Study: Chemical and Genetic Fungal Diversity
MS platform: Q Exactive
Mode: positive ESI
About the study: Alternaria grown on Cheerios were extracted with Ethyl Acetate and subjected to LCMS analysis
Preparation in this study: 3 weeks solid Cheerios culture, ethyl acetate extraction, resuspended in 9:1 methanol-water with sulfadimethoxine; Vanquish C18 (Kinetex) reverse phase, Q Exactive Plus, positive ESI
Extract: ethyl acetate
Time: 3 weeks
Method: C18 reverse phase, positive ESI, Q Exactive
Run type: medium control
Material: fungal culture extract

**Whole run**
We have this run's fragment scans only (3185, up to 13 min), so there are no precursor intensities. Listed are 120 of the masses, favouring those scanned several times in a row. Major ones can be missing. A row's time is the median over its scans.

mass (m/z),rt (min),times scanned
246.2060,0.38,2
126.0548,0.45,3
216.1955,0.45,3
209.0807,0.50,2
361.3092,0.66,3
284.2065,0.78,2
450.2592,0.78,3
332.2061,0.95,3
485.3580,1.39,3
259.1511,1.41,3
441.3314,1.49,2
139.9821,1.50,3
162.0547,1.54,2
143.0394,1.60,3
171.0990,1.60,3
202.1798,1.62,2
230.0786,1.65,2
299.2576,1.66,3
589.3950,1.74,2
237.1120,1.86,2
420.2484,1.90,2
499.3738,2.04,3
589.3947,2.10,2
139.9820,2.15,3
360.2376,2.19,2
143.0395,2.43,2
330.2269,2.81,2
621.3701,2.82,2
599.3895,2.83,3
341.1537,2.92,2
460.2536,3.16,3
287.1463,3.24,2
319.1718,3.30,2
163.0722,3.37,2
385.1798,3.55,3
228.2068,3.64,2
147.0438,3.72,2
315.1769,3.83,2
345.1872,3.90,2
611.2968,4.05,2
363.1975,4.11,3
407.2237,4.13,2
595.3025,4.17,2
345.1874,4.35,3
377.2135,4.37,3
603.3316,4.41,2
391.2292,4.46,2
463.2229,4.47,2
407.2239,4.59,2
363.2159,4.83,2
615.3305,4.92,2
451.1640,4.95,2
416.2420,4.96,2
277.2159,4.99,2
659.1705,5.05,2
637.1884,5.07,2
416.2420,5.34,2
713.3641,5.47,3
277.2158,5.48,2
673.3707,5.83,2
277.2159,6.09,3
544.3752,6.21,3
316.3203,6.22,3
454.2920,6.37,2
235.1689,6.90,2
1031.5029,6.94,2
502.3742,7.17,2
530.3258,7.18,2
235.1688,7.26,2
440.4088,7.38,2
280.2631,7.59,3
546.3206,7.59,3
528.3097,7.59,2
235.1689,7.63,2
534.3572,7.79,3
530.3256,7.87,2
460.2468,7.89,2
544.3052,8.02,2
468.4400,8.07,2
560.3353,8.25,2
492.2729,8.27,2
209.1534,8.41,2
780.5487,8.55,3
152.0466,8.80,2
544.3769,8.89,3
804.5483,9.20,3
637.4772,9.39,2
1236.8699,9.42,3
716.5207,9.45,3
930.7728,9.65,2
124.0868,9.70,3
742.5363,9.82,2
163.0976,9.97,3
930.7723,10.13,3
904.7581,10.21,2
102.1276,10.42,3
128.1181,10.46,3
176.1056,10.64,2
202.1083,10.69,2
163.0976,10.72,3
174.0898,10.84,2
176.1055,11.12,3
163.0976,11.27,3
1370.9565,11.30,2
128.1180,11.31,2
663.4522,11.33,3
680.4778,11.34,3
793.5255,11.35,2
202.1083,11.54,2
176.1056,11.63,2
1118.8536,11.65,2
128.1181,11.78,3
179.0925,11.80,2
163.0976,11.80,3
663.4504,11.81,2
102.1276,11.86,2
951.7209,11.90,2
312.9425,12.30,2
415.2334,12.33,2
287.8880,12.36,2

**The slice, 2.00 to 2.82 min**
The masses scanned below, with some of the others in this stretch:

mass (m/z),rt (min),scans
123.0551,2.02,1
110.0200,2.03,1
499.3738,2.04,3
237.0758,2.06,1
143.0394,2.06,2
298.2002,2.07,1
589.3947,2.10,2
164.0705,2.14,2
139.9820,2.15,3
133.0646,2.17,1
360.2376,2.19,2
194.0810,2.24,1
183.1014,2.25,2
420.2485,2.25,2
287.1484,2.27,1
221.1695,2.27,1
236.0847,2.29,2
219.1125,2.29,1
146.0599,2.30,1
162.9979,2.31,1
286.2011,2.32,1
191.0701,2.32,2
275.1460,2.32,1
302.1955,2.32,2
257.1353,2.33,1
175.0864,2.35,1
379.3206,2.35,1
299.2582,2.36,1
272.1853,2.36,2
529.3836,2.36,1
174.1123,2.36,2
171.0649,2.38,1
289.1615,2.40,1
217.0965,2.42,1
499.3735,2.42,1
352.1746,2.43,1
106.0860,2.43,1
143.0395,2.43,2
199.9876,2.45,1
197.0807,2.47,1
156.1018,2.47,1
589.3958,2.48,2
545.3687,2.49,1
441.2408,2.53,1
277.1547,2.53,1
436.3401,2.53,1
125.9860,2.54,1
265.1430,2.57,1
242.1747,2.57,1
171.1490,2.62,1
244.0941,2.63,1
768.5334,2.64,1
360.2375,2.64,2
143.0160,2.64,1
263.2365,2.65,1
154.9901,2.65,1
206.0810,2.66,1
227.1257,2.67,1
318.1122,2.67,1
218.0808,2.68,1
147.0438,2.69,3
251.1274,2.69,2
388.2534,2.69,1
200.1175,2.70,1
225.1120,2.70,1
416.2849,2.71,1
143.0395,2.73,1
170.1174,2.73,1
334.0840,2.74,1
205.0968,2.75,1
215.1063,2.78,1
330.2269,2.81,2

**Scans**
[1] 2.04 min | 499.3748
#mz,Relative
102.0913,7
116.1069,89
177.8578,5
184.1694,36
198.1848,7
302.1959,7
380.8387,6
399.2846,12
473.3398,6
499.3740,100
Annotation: Assigned product ions: 399.2846 C21H39N2O5+, 184.1694 C11H22NO+, 116.1069 C6H14NO+. C27H51N2O6+; most likely C27H50N2O6 as [M+H]+. No structure assigned. Confidence 0.92.

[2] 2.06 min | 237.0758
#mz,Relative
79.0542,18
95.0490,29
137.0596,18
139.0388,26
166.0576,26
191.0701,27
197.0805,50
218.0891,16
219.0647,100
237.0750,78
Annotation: Assigned product ions: 219.0647 C12H11O4+, 191.0701 C11H11O3+, 139.0388 C7H7O3+, 95.0490 C6H7O+. C12H13O5+; most likely C12H12O5 as [M+H]+. No structure assigned. Confidence 0.70.

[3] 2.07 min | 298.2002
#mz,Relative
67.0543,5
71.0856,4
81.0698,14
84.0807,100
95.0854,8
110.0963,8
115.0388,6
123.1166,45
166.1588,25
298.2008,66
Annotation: Fragments: 123.1166 C9H15+, 84.0807 C5H10N+. Ion formula C16H28NO4+; adduct and structure open. Confidence 0.99.

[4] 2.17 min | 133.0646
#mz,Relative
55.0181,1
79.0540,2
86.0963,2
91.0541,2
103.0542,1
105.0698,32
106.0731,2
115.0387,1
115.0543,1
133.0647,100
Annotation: Assigned product ions: 105.0698 C8H9+, 91.0541 C7H7+, 79.0540 C6H7+. Ion formula C9H9O+; adduct and structure open. Confidence 1.00.

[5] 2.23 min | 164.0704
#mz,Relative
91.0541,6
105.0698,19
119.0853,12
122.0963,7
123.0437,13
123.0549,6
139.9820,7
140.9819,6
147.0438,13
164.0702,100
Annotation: Fragments: 147.0438 C9H7O2+, 123.0437 C7H7O2+, 105.0698 C8H9+. Ion formula C9H10NO2+; adduct and structure open. Confidence 0.99.

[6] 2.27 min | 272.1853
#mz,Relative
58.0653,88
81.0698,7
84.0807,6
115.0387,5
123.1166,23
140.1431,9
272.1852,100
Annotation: Fragments: 140.1431 C9H18N+, 123.1166 C9H15+, 58.0653 C3H8N+. Ion formula C14H26NO4+; adduct and structure open. Confidence 1.00. Likely class: Fatty Acyls.

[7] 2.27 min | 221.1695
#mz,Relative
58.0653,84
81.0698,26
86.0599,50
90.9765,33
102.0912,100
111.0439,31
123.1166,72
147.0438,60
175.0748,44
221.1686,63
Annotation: Fragments with one fitting formula: 102.0912 C5H12NO+, 58.0653 C3H8N+.

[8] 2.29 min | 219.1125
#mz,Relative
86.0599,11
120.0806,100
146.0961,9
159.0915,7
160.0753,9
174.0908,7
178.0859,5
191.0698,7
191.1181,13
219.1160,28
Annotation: C12H15N2O2+; most likely C12H14N2O2 as [M+H]+. No structure assigned. Confidence 0.84.
Structure candidates for C12H14N2O2 [M+H]+, most likely first: Cyclo(L-Phe-Ala), CC1NC(=O)C(Cc2ccccc2)NC1=O, p=0.31; other, p=0.69

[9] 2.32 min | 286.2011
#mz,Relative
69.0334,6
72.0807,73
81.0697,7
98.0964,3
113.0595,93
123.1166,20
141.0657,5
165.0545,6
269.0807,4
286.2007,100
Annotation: Assigned product ions: 123.1166 C9H15+, 113.0595 C6H9O2+, 81.0697 C6H9+, 72.0807 C4H10N+, 69.0334 C4H5O+. Ion formula C15H28NO4+; adduct and structure open. Confidence 0.98.

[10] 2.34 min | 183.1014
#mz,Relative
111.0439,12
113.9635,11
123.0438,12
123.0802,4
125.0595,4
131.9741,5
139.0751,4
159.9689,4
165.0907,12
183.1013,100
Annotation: Assigned ions: 165.0907 C10H13O2+, 139.0751 C8H11O2+, 125.0595 C7H9O2+, 123.0802 C8H11O+, 123.0438 C7H7O2+, 111.0439 C6H7O2+. Ion formula C10H15O3+; adduct and structure open. Confidence 1.00.

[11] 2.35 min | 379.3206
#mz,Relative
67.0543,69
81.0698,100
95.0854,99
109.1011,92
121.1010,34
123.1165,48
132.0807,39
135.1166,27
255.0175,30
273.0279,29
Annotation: Assigned product ions: 95.0854 C7H11+, 81.0698 C6H9+. Tentatively the lipid FA 24:3;O (C24H42O3, [M+H]+). Confidence 0.50.

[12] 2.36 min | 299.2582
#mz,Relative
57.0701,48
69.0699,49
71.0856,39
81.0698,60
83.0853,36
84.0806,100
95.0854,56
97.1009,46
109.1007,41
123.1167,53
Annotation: Fragments with one fitting formula: 123.1167 C9H15+, 95.0854 C7H11+, 84.0806 C5H10N+, 81.0698 C6H9+, 69.0699 C5H9+. Commonly read as 84.0806 (lysine or pipecolate immonium), though other structures fit.

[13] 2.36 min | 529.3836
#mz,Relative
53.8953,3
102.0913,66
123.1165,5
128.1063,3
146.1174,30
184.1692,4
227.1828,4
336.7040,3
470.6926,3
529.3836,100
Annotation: Fragment formulas: 146.1174 C7H16NO2+, 123.1165 C9H15+, 102.0913 C5H12NO+. C28H53N2O7+; most likely C28H52N2O7 as [M+H]+. No structure assigned. Confidence 0.91.

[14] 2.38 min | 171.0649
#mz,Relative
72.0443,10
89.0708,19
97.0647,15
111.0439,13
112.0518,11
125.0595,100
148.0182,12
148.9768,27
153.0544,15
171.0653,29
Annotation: Assigned ions: 153.0544 C8H9O3+, 125.0595 C7H9O2+, 111.0439 C6H7O2+, 97.0647 C6H9O+. C8H11O4+; most likely C8H10O4 as [M+H]+. No structure assigned. Confidence 0.99.
Structure candidates for C8H10O4 [M+H]+, most likely first: Penicillic acid, C=C(C)C(=O)C(=CC(=O)O)OC, p=0.15; 5-hydroxy-4-methoxy-5-prop-1-en-2-ylfuran-2-one, C=C(C)C1(O)OC(=O)C=C1OC, p=0.06; other, p=0.79

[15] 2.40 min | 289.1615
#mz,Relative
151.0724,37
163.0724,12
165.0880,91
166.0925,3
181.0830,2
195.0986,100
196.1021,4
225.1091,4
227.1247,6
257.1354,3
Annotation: Fragments: 227.1247 C8H15N6O2+, 195.0986 C7H11N6O+. C10H21N6O4+; most likely C10H20N6O4 as [M+H]+. No structure assigned. Confidence 0.95. Likely class: Organooxygen compounds.
Structure candidates for C10H20N6O4 [M+H]+, most likely first: COCN(CO)c1nc(N)nc(N(COC)COC)n1, p=0.50; COCNc1nc(NCOC)nc(N(CO)COC)n1, p=0.13; other, p=0.37

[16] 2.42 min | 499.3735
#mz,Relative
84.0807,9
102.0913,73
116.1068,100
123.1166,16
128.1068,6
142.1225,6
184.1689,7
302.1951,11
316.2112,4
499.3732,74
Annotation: Fragment formulas: 116.1068 C6H14NO+, 102.0913 C5H12NO+. C27H51N2O6+; most likely C27H50N2O6 as [M+H]+. No structure assigned. Confidence 0.97.

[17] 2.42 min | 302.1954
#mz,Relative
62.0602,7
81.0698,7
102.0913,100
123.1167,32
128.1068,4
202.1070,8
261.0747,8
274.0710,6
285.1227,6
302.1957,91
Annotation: Peaks explained: 202.1070 C9H16NO4+, 123.1167 C9H15+, 102.0913 C5H12NO+. [M+H]+ of C15H27NO5; a weak lead is CC1(C)CC(OC(=O)CCC(=O)O)CC(C)(C)N1CCO or something close to it. Confidence 0.50.

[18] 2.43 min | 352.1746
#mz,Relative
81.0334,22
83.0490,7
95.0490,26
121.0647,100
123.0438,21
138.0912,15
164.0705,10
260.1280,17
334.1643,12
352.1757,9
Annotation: Assigned ions: 260.1280 C15H18NO3+, 138.0912 C8H12NO+, 123.0438 C7H7O2+, 121.0647 C8H9O+, 95.0490 C6H7O+, 81.0334 C5H5O+. C18H26NO6+; most likely C18H25NO6 as [M+H]+. No structure assigned. Confidence 0.92. Likely class: Phenols.
Structure candidates for C18H25NO6 [M+H]+, most likely first: CC(O)C(O)C(O)C(O)C=CC=CC(=O)NCCc1ccc(O)cc1 (in silico), p=0.21; other, p=0.79

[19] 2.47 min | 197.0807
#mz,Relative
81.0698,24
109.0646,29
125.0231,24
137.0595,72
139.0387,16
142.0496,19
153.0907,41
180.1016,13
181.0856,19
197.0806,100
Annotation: C10H13O4+; most likely C10H12O4 as [M+H]+. No structure assigned. Confidence 0.92.

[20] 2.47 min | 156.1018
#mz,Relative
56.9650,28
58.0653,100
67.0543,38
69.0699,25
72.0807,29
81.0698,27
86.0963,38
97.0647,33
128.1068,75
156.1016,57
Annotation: Ion formula C8H14NO2+; adduct and structure open. Confidence 1.00.

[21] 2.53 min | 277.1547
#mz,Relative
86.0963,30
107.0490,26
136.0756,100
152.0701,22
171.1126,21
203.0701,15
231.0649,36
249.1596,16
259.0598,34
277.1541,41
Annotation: Assigned product ions: 136.0756 C8H10NO+, 107.0490 C7H7O+, 86.0963 C5H12N+. [M+H]+ of C15H20N2O3; probably Cyclo(Tyr-Leu), CC(C)CC1NC(=O)C(Cc2ccc(O)cc2)NC1=O or a near isomer. Confidence 0.71. Likely class: Carboxylic acids and derivatives.
Structure candidates for C15H20N2O3 [M+H]+, most likely first: Cyclo(Tyr-Leu), CC(C)CC1NC(=O)C(Cc2ccc(O)cc2)NC1=O, p=0.20; CCC(C)C1NC(=O)C(Cc2ccc(O)cc2)NC1=O, p=0.04; other, p=0.76

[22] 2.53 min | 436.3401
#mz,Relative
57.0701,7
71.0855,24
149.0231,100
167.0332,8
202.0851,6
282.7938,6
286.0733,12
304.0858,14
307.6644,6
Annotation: Assigned ions: 149.0231 C8H5O3+, 71.0855 C5H11+. C26H46NO4+; most likely C26H42O4 as [M+NH4]+. No structure assigned. Confidence 0.90. Likely class: Benzene and substituted derivatives.
Structure candidates for C26H42O4 [M+NH4]+, most likely first: Dinonyl phthalate, CCCCCCCCCOC(=O)c1ccccc1C(=O)OCCCCCCCCC, p=0.11; Octyl decyl phthalate, CCCCCCCCCCOC(=O)c1ccccc1C(=O)OCCCCCCCC, p=0.05; 1-O-heptyl 2-O-undecyl benzene-1,2-dicarboxylate, CCCCCCCCCCCOC(=O)c1ccccc1C(=O)OCCCCCCC, p=0.04; bis(2-ethylheptyl) benzene-1,2-dicarboxylate, CCCCCC(CC)COC(=O)c1ccccc1C(=O)OCC(CC)CCCCC, p=0.03; other, p=0.77

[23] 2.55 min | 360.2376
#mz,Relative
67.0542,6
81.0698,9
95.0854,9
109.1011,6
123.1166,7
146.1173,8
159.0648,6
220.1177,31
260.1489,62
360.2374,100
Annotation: Assigned ions: 260.1489 C12H22NO5+, 220.1177 C9H18NO5+, 146.1173 C7H16NO2+, 123.1166 C9H15+, 95.0854 C7H11+, 81.0698 C6H9+. C18H34NO6+; most likely C18H33NO6 as [M+H]+. No structure assigned. Confidence 0.92. Likely class: Fatty Acyls.
Structure candidates for C18H33NO6 [M+H]+, most likely first: COC(=O)CCC(=O)OCCOCCN1C(C)(C)CC(O)CC1(C)C (in silico), p=0.13; COC(=O)CCC(=O)OC1CC(C)(C)N(OCC(C)(C)O)C(C)(C)C1, p=0.07; other, p=0.80

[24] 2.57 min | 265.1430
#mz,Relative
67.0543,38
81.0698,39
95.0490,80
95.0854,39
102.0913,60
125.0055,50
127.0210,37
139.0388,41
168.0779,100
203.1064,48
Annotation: Assigned product ions: 203.1064 C13H15O2+, 139.0388 C7H7O3+, 95.0490 C6H7O+. C15H21O4+; most likely C15H20O4 as [M+H]+. No structure assigned. Confidence 0.91.

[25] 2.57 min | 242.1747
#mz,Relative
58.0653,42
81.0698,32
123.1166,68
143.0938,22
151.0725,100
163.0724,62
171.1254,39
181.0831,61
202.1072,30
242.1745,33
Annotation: Fragments: 123.1166 C9H15+, 81.0698 C6H9+, 58.0653 C3H8N+. Tentative composition C13H24NO3+. Confidence 0.63.

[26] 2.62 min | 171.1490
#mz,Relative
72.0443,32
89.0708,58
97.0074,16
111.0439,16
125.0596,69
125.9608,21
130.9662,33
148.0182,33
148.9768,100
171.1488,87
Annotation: Ion formula C9H19N2O+; adduct and structure open. This scan alone may not settle the call. Much of the strong signal is not assigned to this ion.

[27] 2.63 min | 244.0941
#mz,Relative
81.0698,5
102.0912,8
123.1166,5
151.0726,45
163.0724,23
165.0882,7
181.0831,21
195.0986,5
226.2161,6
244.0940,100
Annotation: Assigned ions: 163.0724 C8H12NaO2+, 151.0726 C7H12NaO2+. C12H15NNaO3+; most likely C12H15NO3 as [M+Na]+. No structure assigned. Confidence 0.84.

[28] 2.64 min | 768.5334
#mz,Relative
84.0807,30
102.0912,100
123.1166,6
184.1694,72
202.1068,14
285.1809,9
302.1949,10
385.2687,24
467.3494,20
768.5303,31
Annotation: Fragments with one fitting formula: 123.1166 C9H15+, 102.0912 C5H12NO+, 84.0807 C5H10N+. Commonly read as 84.0807 (lysine or pipecolate immonium), though other structures fit.

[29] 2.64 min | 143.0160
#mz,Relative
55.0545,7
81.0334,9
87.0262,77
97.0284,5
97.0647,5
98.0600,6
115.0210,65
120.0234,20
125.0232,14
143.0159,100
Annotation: Assigned product ions: 115.0210 C5H7OS+, 87.0262 C4H7S+. Ion formula C6H7O2S+; adduct and structure open. Confidence 0.93.

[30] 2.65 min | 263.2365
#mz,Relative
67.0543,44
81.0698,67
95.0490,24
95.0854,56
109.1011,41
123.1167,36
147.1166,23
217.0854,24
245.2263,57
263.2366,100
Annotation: Assigned ions: 245.2263 C18H29+, 95.0854 C7H11+, 81.0698 C6H9+, 67.0543 C5H7+. Ion formula C18H31O+; adduct and structure open. Confidence 1.00. Likely class: Fatty Acyls.

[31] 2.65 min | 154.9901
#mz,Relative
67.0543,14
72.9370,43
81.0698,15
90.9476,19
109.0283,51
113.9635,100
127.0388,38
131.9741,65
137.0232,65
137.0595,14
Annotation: Likely iron adduct ion: FeC4H7N2O+. Confidence 0.93.

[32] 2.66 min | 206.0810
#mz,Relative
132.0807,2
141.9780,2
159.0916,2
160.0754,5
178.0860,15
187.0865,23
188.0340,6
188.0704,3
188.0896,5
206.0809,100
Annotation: Tentative composition C11H12NO3+.

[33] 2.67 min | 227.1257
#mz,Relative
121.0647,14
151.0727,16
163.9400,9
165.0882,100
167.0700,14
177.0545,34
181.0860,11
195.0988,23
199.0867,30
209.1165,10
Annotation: Precursor loses CH4O to 195.0988. Fragments with one fitting formula: 121.0647 C8H9O+.

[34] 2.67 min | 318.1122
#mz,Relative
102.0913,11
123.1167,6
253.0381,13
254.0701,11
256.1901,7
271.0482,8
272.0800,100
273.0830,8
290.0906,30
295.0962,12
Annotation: Fragments with one fitting formula: 123.1167 C9H15+, 102.0913 C5H12NO+.

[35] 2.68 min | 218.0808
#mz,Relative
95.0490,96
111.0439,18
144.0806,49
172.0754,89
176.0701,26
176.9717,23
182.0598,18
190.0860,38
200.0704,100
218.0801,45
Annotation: Fragments: 200.0704 C12H10NO2+, 95.0490 C6H7O+. Ion formula C12H12NO3+; adduct and structure open. Confidence 0.99.

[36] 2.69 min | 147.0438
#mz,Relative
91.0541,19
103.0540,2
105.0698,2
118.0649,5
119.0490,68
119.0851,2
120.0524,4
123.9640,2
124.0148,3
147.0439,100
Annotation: Fragments: 119.0490 C8H7O+, 91.0541 C7H7+. Ion formula C9H7O2+; adduct and structure open. Confidence 1.00.

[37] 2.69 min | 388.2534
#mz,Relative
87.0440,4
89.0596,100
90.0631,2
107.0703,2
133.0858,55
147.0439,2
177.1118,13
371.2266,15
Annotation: Assigned ions: 371.2266 C16H35O9+, 177.1118 C8H17O4+, 133.0858 C6H13O3+, 89.0596 C4H9O2+, 87.0440 C4H7O2+. Likely Octaethylene glycol, OCCOCCOCCOCCOCCOCCOCCOCCO (C16H34O9, [M+NH4]+). Confidence 0.90. Likely class: Organooxygen compounds.
Structure candidates for C16H34O9 [M+NH4]+, most likely first: Octaethylene glycol, OCCOCCOCCOCCOCCOCCOCCOCCO, p=0.90; other, p=0.10

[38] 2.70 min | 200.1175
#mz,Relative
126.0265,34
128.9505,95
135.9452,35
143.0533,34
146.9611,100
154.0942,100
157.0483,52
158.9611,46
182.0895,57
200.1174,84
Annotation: Unassigned.

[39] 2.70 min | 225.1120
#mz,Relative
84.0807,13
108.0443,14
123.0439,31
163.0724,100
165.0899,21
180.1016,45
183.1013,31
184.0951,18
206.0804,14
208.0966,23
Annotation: Precursor loses C2H2O to 183.1013, C2H4O2 to 165.0899. Fragments with one fitting formula: 123.0439 C7H7O2+, 84.0807 C5H10N+.

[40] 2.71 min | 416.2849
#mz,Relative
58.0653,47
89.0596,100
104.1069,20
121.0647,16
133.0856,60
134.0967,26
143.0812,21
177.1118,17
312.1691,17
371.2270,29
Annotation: Fragments: 371.2270 C16H35O9+, 177.1118 C8H17O4+, 133.0856 C6H13O3+, 89.0596 C4H9O2+. Tentative composition C18H42NO9+. Confidence 0.56.

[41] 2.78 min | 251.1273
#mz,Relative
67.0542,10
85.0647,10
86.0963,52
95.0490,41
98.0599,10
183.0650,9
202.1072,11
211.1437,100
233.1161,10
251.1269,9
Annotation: Precursor loses H2O to 233.1161. Fragments with one fitting formula: 98.0599 C5H8NO+, 95.0490 C6H7O+, 86.0963 C5H12N+, 85.0647 C5H9O+, 67.0542 C5H7+. Commonly read as 86.0963 (leucine or isoleucine immonium), though other structures fit.

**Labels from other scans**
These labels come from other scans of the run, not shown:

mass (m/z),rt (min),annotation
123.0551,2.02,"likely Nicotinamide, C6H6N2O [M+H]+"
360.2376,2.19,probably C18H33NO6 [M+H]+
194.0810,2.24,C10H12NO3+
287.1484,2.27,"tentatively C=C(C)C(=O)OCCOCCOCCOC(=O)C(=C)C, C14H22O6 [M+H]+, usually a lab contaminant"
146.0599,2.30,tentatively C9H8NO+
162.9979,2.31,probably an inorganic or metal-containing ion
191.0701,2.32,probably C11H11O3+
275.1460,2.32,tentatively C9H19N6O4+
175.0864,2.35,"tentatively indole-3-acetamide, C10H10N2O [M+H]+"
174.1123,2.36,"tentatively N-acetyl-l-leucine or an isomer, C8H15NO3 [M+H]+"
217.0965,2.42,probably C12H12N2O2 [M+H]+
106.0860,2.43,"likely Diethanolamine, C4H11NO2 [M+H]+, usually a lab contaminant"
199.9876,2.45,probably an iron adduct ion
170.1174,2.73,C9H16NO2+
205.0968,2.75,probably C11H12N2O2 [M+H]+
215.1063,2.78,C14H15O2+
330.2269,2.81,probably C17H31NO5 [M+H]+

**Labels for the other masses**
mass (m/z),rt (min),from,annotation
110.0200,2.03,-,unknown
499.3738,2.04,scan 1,probably C27H50N2O6 [M+H]+
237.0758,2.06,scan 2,probably C12H12O5 [M+H]+
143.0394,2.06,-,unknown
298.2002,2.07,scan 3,C16H28NO4+
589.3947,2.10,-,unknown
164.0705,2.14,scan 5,C9H10NO2+
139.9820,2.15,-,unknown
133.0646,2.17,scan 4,C9H9O+
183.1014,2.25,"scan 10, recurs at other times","C10H15O3+ (perhaps background, or a peak's tail)"
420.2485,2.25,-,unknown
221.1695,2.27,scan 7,unknown
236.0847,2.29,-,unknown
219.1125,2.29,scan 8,probably C12H14N2O2 [M+H]+
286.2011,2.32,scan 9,C15H28NO4+
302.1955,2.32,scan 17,"tentatively CC1(C)CC(OC(=O)CCC(=O)O)CC(C)(C)N1CCO or an isomer, C15H27NO5 [M+H]+, usually a lab contaminant"
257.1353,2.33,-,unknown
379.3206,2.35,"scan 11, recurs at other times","tentatively FA 24:3;O, C24H42O3 [M+H]+ (perhaps background, or a peak's tail)"
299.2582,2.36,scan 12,unknown
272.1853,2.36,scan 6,C14H26NO4+
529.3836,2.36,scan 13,probably C28H52N2O7 [M+H]+
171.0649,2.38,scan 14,probably C8H10O4 [M+H]+
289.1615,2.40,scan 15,probably C10H20N6O4 [M+H]+
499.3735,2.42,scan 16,probably C27H50N2O6 [M+H]+
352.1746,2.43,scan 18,probably C18H25NO6 [M+H]+
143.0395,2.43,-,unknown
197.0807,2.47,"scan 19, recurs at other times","probably C10H12O4 [M+H]+ (perhaps background, or a peak's tail)"
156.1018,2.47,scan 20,C8H14NO2+
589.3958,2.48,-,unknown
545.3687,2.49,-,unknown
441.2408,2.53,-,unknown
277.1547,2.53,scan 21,"likely Cyclo(Tyr-Leu) or an isomer, C15H20N2O3 [M+H]+"
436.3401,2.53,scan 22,probably C26H42O4 [M+NH4]+
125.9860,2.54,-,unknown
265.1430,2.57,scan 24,probably C15H20O4 [M+H]+
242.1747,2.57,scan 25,tentatively C13H24NO3+
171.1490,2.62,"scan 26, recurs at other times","probably C9H19N2O+ (the spectrum may be mixed) (perhaps background, or a peak's tail)"
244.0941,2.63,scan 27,probably C12H15NO3 [M+Na]+
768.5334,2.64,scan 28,unknown
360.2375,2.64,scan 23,probably C18H33NO6 [M+H]+
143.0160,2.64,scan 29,C6H7O2S+
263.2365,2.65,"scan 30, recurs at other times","C18H31O+ (perhaps background, or a peak's tail)"
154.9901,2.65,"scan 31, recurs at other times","probably an iron adduct ion (perhaps background, or a peak's tail)"
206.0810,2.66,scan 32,tentatively C11H12NO3+
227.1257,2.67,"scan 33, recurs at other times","unknown (perhaps background, or a peak's tail)"
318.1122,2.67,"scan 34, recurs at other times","unknown (perhaps background, or a peak's tail)"
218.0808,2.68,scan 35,C12H12NO3+
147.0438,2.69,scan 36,C9H7O2+
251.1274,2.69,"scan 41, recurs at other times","unknown (perhaps background, or a peak's tail)"
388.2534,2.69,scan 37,"likely Octaethylene glycol, C16H34O9 [M+NH4]+, usually a lab contaminant"
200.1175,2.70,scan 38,unknown
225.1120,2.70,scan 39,unknown
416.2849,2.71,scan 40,tentatively C18H42NO9+
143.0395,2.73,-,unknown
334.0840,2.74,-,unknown